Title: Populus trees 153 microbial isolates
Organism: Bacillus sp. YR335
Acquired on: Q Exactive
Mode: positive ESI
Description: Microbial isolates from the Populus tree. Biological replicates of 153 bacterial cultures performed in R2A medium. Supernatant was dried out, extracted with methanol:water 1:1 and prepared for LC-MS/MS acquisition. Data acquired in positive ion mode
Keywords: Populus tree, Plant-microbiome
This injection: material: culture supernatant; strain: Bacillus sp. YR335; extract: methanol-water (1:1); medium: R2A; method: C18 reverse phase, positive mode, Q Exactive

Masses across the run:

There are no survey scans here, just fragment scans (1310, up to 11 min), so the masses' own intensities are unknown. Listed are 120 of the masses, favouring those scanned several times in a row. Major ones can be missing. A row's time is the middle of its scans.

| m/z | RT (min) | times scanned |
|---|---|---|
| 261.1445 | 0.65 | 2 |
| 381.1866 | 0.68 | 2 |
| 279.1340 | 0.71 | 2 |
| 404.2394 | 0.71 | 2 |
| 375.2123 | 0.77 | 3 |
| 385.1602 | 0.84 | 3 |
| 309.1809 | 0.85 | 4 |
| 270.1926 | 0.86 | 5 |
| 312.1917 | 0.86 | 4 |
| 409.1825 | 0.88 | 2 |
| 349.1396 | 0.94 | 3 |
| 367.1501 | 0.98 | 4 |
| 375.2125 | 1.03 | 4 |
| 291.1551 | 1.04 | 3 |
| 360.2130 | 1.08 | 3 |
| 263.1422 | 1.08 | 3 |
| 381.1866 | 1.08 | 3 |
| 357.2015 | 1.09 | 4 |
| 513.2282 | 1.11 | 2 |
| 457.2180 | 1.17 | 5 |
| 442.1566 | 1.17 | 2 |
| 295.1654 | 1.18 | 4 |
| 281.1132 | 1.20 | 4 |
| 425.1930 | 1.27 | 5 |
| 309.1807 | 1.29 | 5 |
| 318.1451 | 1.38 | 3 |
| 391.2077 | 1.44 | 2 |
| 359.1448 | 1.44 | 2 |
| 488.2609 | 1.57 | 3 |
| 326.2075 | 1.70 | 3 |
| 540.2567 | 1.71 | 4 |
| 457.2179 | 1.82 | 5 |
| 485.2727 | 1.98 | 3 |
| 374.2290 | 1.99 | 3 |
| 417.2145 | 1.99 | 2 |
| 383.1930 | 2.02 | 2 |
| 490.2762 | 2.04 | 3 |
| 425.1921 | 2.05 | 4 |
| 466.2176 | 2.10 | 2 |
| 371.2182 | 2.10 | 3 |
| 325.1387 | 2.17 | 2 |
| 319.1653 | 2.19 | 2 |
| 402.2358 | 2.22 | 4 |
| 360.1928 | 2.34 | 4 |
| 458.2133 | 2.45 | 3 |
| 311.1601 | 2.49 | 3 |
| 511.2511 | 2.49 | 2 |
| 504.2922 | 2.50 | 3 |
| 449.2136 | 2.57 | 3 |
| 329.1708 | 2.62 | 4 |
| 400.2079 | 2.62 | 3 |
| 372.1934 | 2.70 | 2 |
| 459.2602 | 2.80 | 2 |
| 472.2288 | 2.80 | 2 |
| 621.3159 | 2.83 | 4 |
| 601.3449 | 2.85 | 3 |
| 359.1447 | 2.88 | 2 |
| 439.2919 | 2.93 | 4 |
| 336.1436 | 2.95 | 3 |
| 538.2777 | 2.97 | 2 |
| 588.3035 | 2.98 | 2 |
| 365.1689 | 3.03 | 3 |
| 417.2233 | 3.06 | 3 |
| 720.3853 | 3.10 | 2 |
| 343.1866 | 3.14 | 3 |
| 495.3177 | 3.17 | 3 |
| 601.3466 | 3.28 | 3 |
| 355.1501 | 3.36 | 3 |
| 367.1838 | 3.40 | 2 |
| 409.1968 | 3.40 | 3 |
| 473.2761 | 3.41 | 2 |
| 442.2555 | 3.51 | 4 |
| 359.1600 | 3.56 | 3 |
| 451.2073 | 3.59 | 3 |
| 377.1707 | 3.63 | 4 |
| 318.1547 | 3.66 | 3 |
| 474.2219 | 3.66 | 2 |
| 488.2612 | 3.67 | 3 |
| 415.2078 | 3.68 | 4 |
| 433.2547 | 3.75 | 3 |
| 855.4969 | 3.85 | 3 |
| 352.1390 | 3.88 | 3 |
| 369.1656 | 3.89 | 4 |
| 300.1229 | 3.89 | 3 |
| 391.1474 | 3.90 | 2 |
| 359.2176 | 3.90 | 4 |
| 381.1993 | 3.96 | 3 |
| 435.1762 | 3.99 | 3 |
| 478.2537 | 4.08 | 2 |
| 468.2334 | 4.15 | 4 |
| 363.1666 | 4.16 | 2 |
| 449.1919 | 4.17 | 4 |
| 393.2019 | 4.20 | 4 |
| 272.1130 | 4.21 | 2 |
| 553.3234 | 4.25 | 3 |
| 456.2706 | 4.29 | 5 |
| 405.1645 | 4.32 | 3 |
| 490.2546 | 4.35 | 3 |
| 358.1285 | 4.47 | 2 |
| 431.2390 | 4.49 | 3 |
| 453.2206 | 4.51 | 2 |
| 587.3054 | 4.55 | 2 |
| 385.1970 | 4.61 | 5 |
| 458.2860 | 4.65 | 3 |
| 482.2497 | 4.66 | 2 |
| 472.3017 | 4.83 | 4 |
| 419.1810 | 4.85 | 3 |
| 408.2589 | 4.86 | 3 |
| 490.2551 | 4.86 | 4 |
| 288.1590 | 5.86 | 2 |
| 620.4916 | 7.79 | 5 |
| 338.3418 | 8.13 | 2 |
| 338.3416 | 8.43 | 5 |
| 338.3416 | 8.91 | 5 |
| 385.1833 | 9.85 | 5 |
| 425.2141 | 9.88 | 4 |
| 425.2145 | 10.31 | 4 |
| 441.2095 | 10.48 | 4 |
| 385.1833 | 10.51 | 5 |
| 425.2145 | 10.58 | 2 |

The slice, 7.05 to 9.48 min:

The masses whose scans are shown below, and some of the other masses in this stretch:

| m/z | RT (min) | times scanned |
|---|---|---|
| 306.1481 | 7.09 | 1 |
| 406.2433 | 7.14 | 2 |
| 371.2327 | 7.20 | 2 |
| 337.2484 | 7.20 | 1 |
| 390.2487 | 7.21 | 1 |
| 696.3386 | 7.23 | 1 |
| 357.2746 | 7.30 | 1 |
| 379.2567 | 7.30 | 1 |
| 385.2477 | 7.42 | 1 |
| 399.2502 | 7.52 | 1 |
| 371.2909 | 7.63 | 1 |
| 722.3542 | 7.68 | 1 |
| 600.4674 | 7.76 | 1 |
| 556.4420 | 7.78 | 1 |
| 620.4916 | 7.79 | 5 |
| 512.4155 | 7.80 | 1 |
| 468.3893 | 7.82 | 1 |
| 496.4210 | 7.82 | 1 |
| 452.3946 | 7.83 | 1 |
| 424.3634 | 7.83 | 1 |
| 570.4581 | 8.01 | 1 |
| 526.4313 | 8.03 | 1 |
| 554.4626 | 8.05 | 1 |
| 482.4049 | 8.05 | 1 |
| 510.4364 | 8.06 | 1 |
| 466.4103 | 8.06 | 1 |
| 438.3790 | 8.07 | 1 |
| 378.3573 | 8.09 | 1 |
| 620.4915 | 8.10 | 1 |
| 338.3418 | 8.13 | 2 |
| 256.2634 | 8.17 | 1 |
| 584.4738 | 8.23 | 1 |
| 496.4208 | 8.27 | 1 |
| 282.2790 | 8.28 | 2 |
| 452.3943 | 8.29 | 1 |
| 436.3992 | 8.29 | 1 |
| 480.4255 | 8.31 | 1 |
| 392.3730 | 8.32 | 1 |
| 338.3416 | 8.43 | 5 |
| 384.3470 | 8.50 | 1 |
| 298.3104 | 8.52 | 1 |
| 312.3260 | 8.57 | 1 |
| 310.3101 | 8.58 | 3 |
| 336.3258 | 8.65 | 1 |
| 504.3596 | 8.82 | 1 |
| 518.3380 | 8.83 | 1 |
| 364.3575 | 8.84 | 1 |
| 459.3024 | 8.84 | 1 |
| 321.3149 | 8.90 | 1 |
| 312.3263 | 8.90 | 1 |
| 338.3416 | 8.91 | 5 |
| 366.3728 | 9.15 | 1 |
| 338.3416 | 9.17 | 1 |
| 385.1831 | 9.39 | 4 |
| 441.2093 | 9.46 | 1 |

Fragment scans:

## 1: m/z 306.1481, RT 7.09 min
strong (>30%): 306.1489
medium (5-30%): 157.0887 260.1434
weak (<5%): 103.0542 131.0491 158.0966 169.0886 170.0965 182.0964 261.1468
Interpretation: Assigned product ions: 260.1434 C19H18N+, 182.0964 C13H12N+, 170.0965 C12H12N+, 158.0966 C11H12N+, 131.0491 C9H7O+, 103.0542 C8H7+. Ion C20H20NO2+, likely [M+H]+ of C20H19NO2; structure open. Confidence 0.98.
Structure candidates for C20H19NO2 [M+H]+, most likely first: 2-(2-methyl-5-phenylpyrrol-1-yl)-3-phenylpropanoic acid, Cc1ccc(-c2ccccc2)n1C(Cc1ccccc1)C(=O)O (0.45) | something else (0.55)

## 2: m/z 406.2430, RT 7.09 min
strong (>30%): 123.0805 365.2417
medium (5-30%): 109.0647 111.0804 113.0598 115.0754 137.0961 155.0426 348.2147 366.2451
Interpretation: Tentative composition C19H36NO8+. A better scan would help confirm this. Confidence 0.62.

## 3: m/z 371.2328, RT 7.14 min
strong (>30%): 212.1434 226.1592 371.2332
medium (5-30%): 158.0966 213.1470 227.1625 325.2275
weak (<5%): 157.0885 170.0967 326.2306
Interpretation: Fragments: 325.2275 C21H29N2O+, 226.1592 C16H20N+, 212.1434 C15H18N+, 158.0966 C11H12N+. Tentative composition C22H31N2O3+. Confidence 0.80.

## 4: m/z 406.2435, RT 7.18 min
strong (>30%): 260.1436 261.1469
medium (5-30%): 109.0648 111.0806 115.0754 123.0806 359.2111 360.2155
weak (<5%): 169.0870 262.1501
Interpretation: Tentative composition C19H36NO8+. A better scan would help confirm this.

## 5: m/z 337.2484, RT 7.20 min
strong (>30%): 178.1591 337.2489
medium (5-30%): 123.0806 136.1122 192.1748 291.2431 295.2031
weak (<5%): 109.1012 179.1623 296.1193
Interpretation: Fragment formulas: 192.1748 C13H22N+, 178.1591 C12H20N+, 136.1122 C9H14N+. Ion C19H33N2O3+, likely [M+H]+ of C19H32N2O3; structure open. Confidence 0.83.

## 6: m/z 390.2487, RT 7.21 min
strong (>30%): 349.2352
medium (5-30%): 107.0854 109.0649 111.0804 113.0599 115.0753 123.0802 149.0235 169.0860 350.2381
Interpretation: Tentative composition C19H36NO7+. A better scan would help confirm this. Confidence 0.72.

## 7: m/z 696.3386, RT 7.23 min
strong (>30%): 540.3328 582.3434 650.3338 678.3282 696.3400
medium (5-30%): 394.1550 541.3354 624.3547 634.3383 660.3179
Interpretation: Peaks explained: 678.3282 C37H43F3N5O4+, 660.3179 C37H41F3N5O3+, 650.3338 C36H43F3N5O3+, 624.3547 C35H45F3N5O2+. Formula only (level 4): C37H44F3N5O5, [M+H]+.

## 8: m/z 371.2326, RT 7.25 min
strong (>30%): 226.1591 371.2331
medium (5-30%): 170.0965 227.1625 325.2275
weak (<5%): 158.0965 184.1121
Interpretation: Assigned product ions: 325.2275 C21H29N2O+, 226.1591 C16H20N+, 170.0965 C12H12N+. Tentative composition C22H31N2O3+. Confidence 0.80.

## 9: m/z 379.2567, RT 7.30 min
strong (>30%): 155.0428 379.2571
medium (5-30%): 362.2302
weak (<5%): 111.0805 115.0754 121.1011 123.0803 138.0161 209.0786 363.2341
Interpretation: Peaks explained: 362.2302 C19H33NNaO4+, 155.0428 C4H8N2NaO3+, 123.0803 C8H11O+. Ion C19H36N2NaO4+, likely [M+Na]+ of C19H36N2O4; structure open. Confidence 0.95. Class: Carboxylic acids and derivatives.
Structure candidates for C19H36N2O4 [M+Na]+, most likely first: 4-amino-4-oxo-2-(pentadecanoylamino)butanoic acid, CCCCCCCCCCCCCCC(=O)NC(CC(N)=O)C(=O)O (in silico) (0.09) | something else (0.91)

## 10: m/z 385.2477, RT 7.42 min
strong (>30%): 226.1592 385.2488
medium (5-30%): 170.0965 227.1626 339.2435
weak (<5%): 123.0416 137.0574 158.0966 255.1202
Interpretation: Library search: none. Formula candidates: C23H33N2O3+, score 0.58. If right, neutral C23H32N2O3, [M+H]+. If C23H33N2O3+: fragment formulas: 339.2435 C22H31N2O+, 226.1592 C16H20N+, 170.0965 C12H12N+.

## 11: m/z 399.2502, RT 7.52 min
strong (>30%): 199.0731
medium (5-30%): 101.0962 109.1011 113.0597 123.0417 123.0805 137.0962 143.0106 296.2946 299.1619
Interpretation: Peaks explained: 299.1619 C12H28O6P+, 199.0731 C6H16O5P+, 143.0106 C2H8O5P+, 123.0805 C8H11O+, 109.1011 C8H13+, 101.0962 C6H13O+. Likely Tri(butoxyethyl)phosphate, CCCCOCCOP(=O)(OCCOCCCC)OCCOCCCC (C18H39O7P, [M+H]+). Confidence 0.89. Class: Organic phosphoric acids and derivatives.
Structure candidates for C18H39O7P [M+H]+, most likely first: Tri(butoxyethyl)phosphate, CCCCOCCOP(=O)(OCCOCCCC)OCCOCCCC (0.89) | something else (0.11)

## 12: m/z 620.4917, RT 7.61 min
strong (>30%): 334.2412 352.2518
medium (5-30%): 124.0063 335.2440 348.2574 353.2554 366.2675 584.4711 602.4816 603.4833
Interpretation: Fragment formulas: 602.4816 C34H68NO5S+, 584.4711 C34H66NO4S+, 352.2518 C17H38NO4S+, 348.2574 C18H38NO3S+, 334.2412 C17H36NO3S+, 124.0063 C2H6NO3S+. Ion C34H70NO6S+, likely [M+H]+ of C34H69NO6S; structure open. Confidence 0.94. Class: Fatty Acyls.
Structure candidates for C34H69NO6S [M+H]+, most likely first: Sulfobacin A, CC(C)CCCCCCCCCCCC(O)CC(=O)NC(CS(=O)(=O)O)C(O)CCCCCCCCCCCC(C)C (0.40) | CCCCCCCCCCCCCCCC(O)C(=O)NC(CS(=O)(=O)O)C(O)CCCCCCCCCCCCCC (0.08) | something else (0.52)

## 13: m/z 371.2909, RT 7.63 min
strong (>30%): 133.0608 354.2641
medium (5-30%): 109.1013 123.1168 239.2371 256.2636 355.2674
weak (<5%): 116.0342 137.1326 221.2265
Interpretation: [M+H]+ of C20H38N2O4; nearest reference CCCCCCCCCCCCCCCC(=O)NC(CC(N)=O)C(=O)O, or a close isomer. Chain, branch and double-bond positions are not determined.

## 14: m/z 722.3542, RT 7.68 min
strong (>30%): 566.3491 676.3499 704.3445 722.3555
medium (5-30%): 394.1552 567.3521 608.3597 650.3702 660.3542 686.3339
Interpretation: Peaks explained: 704.3445 C39H45F3N5O4+, 686.3339 C39H43F3N5O3+, 676.3499 C38H45F3N5O3+, 650.3702 C37H47F3N5O2+. Formula C39H46F3N5O5 ([M+H]+), rings plus double bonds: 18. No structure assigned.

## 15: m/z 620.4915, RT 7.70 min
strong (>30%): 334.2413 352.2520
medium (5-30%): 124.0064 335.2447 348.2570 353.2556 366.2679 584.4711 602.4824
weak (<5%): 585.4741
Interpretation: Fragment formulas: 584.4711 C34H66NO4S+, 352.2520 C17H38NO4S+, 334.2413 C17H36NO3S+. Ion C34H70NO6S+, likely [M+H]+ of C34H69NO6S; structure open. Confidence 0.95. Class: Fatty Acyls.
Structure candidates for C34H69NO6S [M+H]+, most likely first: Sulfobacin A, CC(C)CCCCCCCCCCCC(O)CC(=O)NC(CS(=O)(=O)O)C(O)CCCCCCCCCCCC(C)C (0.41) | CCCCCCCCCCCCCCCC(O)C(=O)NC(CS(=O)(=O)O)C(O)CCCCCCCCCCCCCC (0.08) | something else (0.51)

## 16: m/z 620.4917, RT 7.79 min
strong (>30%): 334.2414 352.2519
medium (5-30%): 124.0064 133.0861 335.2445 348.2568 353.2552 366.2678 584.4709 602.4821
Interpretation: Peaks explained: 352.2519 C17H38NO4S+, 334.2414 C17H36NO3S+. Ion C34H70NO6S+, likely [M+H]+ of C34H69NO6S; structure open. Confidence 0.94. Class: Fatty Acyls.
Structure candidates for C34H69NO6S [M+H]+, most likely first: Sulfobacin A, CC(C)CCCCCCCCCCCC(O)CC(=O)NC(CS(=O)(=O)O)C(O)CCCCCCCCCCCC(C)C (0.40) | CCCCCCCCCCCCCCCC(O)C(=O)NC(CS(=O)(=O)O)C(O)CCCCCCCCCCCCCC (0.08) | something else (0.52)

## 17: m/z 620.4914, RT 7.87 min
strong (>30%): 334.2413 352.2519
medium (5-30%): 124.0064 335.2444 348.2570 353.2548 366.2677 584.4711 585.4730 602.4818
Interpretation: Fragments: 584.4711 C34H66NO4S+, 352.2519 C17H38NO4S+, 334.2413 C17H36NO3S+. Ion C34H70NO6S+, likely [M+H]+ of C34H69NO6S; structure open. Confidence 0.94. Class: Fatty Acyls.
Structure candidates for C34H69NO6S [M+H]+, most likely first: Sulfobacin A, CC(C)CCCCCCCCCCCC(O)CC(=O)NC(CS(=O)(=O)O)C(O)CCCCCCCCCCCC(C)C (0.41) | CCCCCCCCCCCCCCCC(O)C(=O)NC(CS(=O)(=O)O)C(O)CCCCCCCCCCCCCC (0.08) | something else (0.51)

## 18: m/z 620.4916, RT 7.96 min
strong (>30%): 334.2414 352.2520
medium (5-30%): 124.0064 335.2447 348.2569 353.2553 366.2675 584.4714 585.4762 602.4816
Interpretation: Assigned ions: 602.4816 C34H68NO5S+, 584.4714 C34H66NO4S+, 352.2520 C17H38NO4S+, 334.2414 C17H36NO3S+. Ion C34H70NO6S+, likely [M+H]+ of C34H69NO6S; structure open. Confidence 0.94. Class: Fatty Acyls.
Structure candidates for C34H69NO6S [M+H]+, most likely first: Sulfobacin A, CC(C)CCCCCCCCCCCC(O)CC(=O)NC(CS(=O)(=O)O)C(O)CCCCCCCCCCCC(C)C (0.41) | CCCCCCCCCCCCCCCC(O)C(=O)NC(CS(=O)(=O)O)C(O)CCCCCCCCCCCCCC (0.08) | something else (0.51)

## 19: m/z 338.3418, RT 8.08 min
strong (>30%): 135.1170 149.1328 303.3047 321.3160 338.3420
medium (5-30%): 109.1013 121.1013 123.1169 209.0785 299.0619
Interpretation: Assigned ions: 321.3160 C22H41O+, 303.3047 C22H39+. A weak lead: FA 22:1 amide, C22H43NO, [M+H]+. Confidence 0.55.

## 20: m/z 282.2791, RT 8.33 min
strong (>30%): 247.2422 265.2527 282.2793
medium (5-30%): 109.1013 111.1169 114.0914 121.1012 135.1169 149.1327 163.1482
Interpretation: Fragments: 265.2527 C18H33O+, 247.2422 C18H31+, 135.1169 C10H15+. A weak lead: FA 18:1 amide, C18H35NO, [M+H]+. Confidence 0.51.

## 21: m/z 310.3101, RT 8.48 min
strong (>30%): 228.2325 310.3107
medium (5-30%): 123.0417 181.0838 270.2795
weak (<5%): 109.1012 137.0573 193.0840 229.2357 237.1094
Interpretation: Assigned product ions: 270.2795 C17H36NO+, 228.2325 C14H30NO+. Tentative composition C20H40NO+. Confidence 0.63.

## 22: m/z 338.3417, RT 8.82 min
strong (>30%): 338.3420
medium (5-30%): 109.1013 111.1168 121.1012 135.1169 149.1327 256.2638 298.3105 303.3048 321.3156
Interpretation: Assigned product ions: 321.3156 C22H41O+, 303.3048 C22H39+, 256.2638 C16H34NO+, 149.1327 C11H17+. Likely the lipid FA 22:1 amide (C22H43NO, [M+H]+). Confidence 0.90.

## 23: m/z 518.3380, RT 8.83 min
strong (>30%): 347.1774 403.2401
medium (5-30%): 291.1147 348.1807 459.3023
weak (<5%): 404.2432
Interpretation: Fragments: 403.2401 C24H36O3P+, 347.1774 C20H28O3P+, 291.1147 C16H20O3P+. Ion C30H49NO4P+, likely [M+NH4]+ of C30H45O4P; structure open. Confidence 0.80.
Structure candidates for C30H45O4P [M+NH4]+, most likely first: CC(=O)OP(Oc1ccc(C(C)(C)C)cc1C(C)(C)C)Oc1ccc(C(C)(C)C)cc1C(C)(C)C (in silico) (0.20) | something else (0.80)

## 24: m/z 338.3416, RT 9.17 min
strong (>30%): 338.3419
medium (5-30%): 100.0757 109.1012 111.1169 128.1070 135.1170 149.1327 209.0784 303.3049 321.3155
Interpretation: Fragments: 321.3155 C22H41O+, 303.3049 C22H39+, 135.1170 C10H15+, 111.1169 C8H15+. A weak lead: FA 22:1 amide, C22H43NO, [M+H]+. Confidence 0.58.

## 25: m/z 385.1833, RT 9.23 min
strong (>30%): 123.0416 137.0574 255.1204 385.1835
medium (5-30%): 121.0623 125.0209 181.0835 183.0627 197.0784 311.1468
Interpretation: Peaks explained: 255.1204 C11H20NaO5+, 183.0627 C7H12NaO4+, 137.0574 C6H10NaO2+, 123.0416 C5H8NaO2+. Tentative composition C17H30NaO8+. Confidence 0.60.

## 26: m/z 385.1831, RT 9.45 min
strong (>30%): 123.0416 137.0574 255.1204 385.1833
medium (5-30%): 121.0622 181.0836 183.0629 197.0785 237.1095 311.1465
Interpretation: Peaks explained: 255.1204 C11H20NaO5+, 183.0629 C7H12NaO4+, 137.0574 C6H10NaO2+, 123.0416 C5H8NaO2+. Tentative composition C17H30NaO8+. Confidence 0.60.

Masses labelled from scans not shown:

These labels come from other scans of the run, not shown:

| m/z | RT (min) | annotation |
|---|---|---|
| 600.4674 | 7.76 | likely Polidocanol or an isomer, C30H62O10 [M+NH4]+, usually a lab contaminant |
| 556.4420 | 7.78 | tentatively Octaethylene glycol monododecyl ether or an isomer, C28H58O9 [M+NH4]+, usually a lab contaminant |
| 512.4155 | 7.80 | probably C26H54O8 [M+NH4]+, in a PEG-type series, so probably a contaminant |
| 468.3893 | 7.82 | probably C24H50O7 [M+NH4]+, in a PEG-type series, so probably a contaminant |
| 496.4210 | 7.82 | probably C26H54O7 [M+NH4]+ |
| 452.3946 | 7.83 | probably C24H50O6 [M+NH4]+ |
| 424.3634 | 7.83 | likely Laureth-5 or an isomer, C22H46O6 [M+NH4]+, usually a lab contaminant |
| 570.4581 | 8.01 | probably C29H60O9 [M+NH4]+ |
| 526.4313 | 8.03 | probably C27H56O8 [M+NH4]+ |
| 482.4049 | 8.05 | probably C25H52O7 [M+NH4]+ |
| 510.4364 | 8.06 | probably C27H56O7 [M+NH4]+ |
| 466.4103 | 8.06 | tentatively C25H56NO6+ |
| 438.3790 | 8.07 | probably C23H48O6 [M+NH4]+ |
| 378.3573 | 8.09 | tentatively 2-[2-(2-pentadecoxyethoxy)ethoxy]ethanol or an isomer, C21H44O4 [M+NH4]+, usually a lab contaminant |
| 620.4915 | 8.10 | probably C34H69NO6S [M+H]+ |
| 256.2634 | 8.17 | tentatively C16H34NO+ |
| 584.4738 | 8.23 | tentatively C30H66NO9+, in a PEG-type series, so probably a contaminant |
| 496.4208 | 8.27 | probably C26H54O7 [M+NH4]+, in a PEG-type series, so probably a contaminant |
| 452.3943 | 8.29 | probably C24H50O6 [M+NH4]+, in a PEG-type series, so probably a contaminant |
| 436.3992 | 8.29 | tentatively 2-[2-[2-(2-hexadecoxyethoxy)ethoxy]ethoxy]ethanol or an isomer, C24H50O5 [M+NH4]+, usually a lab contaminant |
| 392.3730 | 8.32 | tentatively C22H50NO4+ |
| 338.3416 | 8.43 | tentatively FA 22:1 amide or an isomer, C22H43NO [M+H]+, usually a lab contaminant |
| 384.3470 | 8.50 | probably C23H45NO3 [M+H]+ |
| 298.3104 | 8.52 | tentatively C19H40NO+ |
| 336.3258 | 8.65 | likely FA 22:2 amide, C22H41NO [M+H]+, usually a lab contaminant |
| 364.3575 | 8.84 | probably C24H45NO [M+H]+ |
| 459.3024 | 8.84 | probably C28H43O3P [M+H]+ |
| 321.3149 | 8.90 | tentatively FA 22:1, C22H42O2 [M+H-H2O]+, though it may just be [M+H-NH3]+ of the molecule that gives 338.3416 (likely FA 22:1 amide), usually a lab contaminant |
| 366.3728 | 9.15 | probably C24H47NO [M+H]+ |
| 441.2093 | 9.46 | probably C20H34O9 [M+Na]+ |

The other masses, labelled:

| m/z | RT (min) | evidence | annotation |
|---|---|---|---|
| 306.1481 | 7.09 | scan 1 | probably C20H19NO2 [M+H]+ |
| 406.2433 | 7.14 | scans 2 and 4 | tentatively C19H36NO8+ |
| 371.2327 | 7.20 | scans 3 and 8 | tentatively C22H31N2O3+ |
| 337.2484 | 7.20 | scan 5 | probably C19H32N2O3 [M+H]+ |
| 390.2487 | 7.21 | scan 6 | tentatively C19H36NO7+ |
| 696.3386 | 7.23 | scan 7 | probably C37H44F3N5O5 [M+H]+ |
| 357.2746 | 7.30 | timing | probably [M+H]+ of the molecule that gives 379.2567 (C19H36N2O4) |
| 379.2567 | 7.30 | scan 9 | probably C19H36N2O4 [M+Na]+ |
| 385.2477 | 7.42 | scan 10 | unknown |
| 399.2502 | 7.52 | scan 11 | likely Tri(butoxyethyl)phosphate, C18H39O7P [M+H]+, usually a lab contaminant |
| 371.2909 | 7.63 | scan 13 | tentatively CCCCCCCCCCCCCCCC(=O)NC(CC(N)=O)C(=O)O or an isomer, C20H38N2O4 [M+H]+ |
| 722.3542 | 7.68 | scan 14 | probably C39H46F3N5O5 [M+H]+ |
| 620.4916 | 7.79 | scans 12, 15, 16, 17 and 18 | probably C34H69NO6S [M+H]+ |
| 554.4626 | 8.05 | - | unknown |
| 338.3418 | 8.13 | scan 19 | tentatively FA 22:1 amide, C22H43NO [M+H]+, usually a lab contaminant |
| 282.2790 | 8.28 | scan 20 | tentatively FA 18:1 amide, C18H35NO [M+H]+, usually a lab contaminant |
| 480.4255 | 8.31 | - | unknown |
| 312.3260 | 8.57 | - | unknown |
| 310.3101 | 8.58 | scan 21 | tentatively C20H40NO+ |
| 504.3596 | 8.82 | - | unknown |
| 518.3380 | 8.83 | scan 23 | probably C30H45O4P [M+NH4]+ |
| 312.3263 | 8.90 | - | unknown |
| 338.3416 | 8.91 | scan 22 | likely FA 22:1 amide, C22H43NO [M+H]+, usually a lab contaminant |
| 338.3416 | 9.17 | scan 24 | tentatively FA 22:1 amide, C22H43NO [M+H]+, usually a lab contaminant |
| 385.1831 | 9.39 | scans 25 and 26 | tentatively C17H30NaO8+ |

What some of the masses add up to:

- At 7.30 min, 2 masses probably come from one molecule, C19H36N2O4: 379.2567 [M+Na]+ and 357.2746 [M+H]+.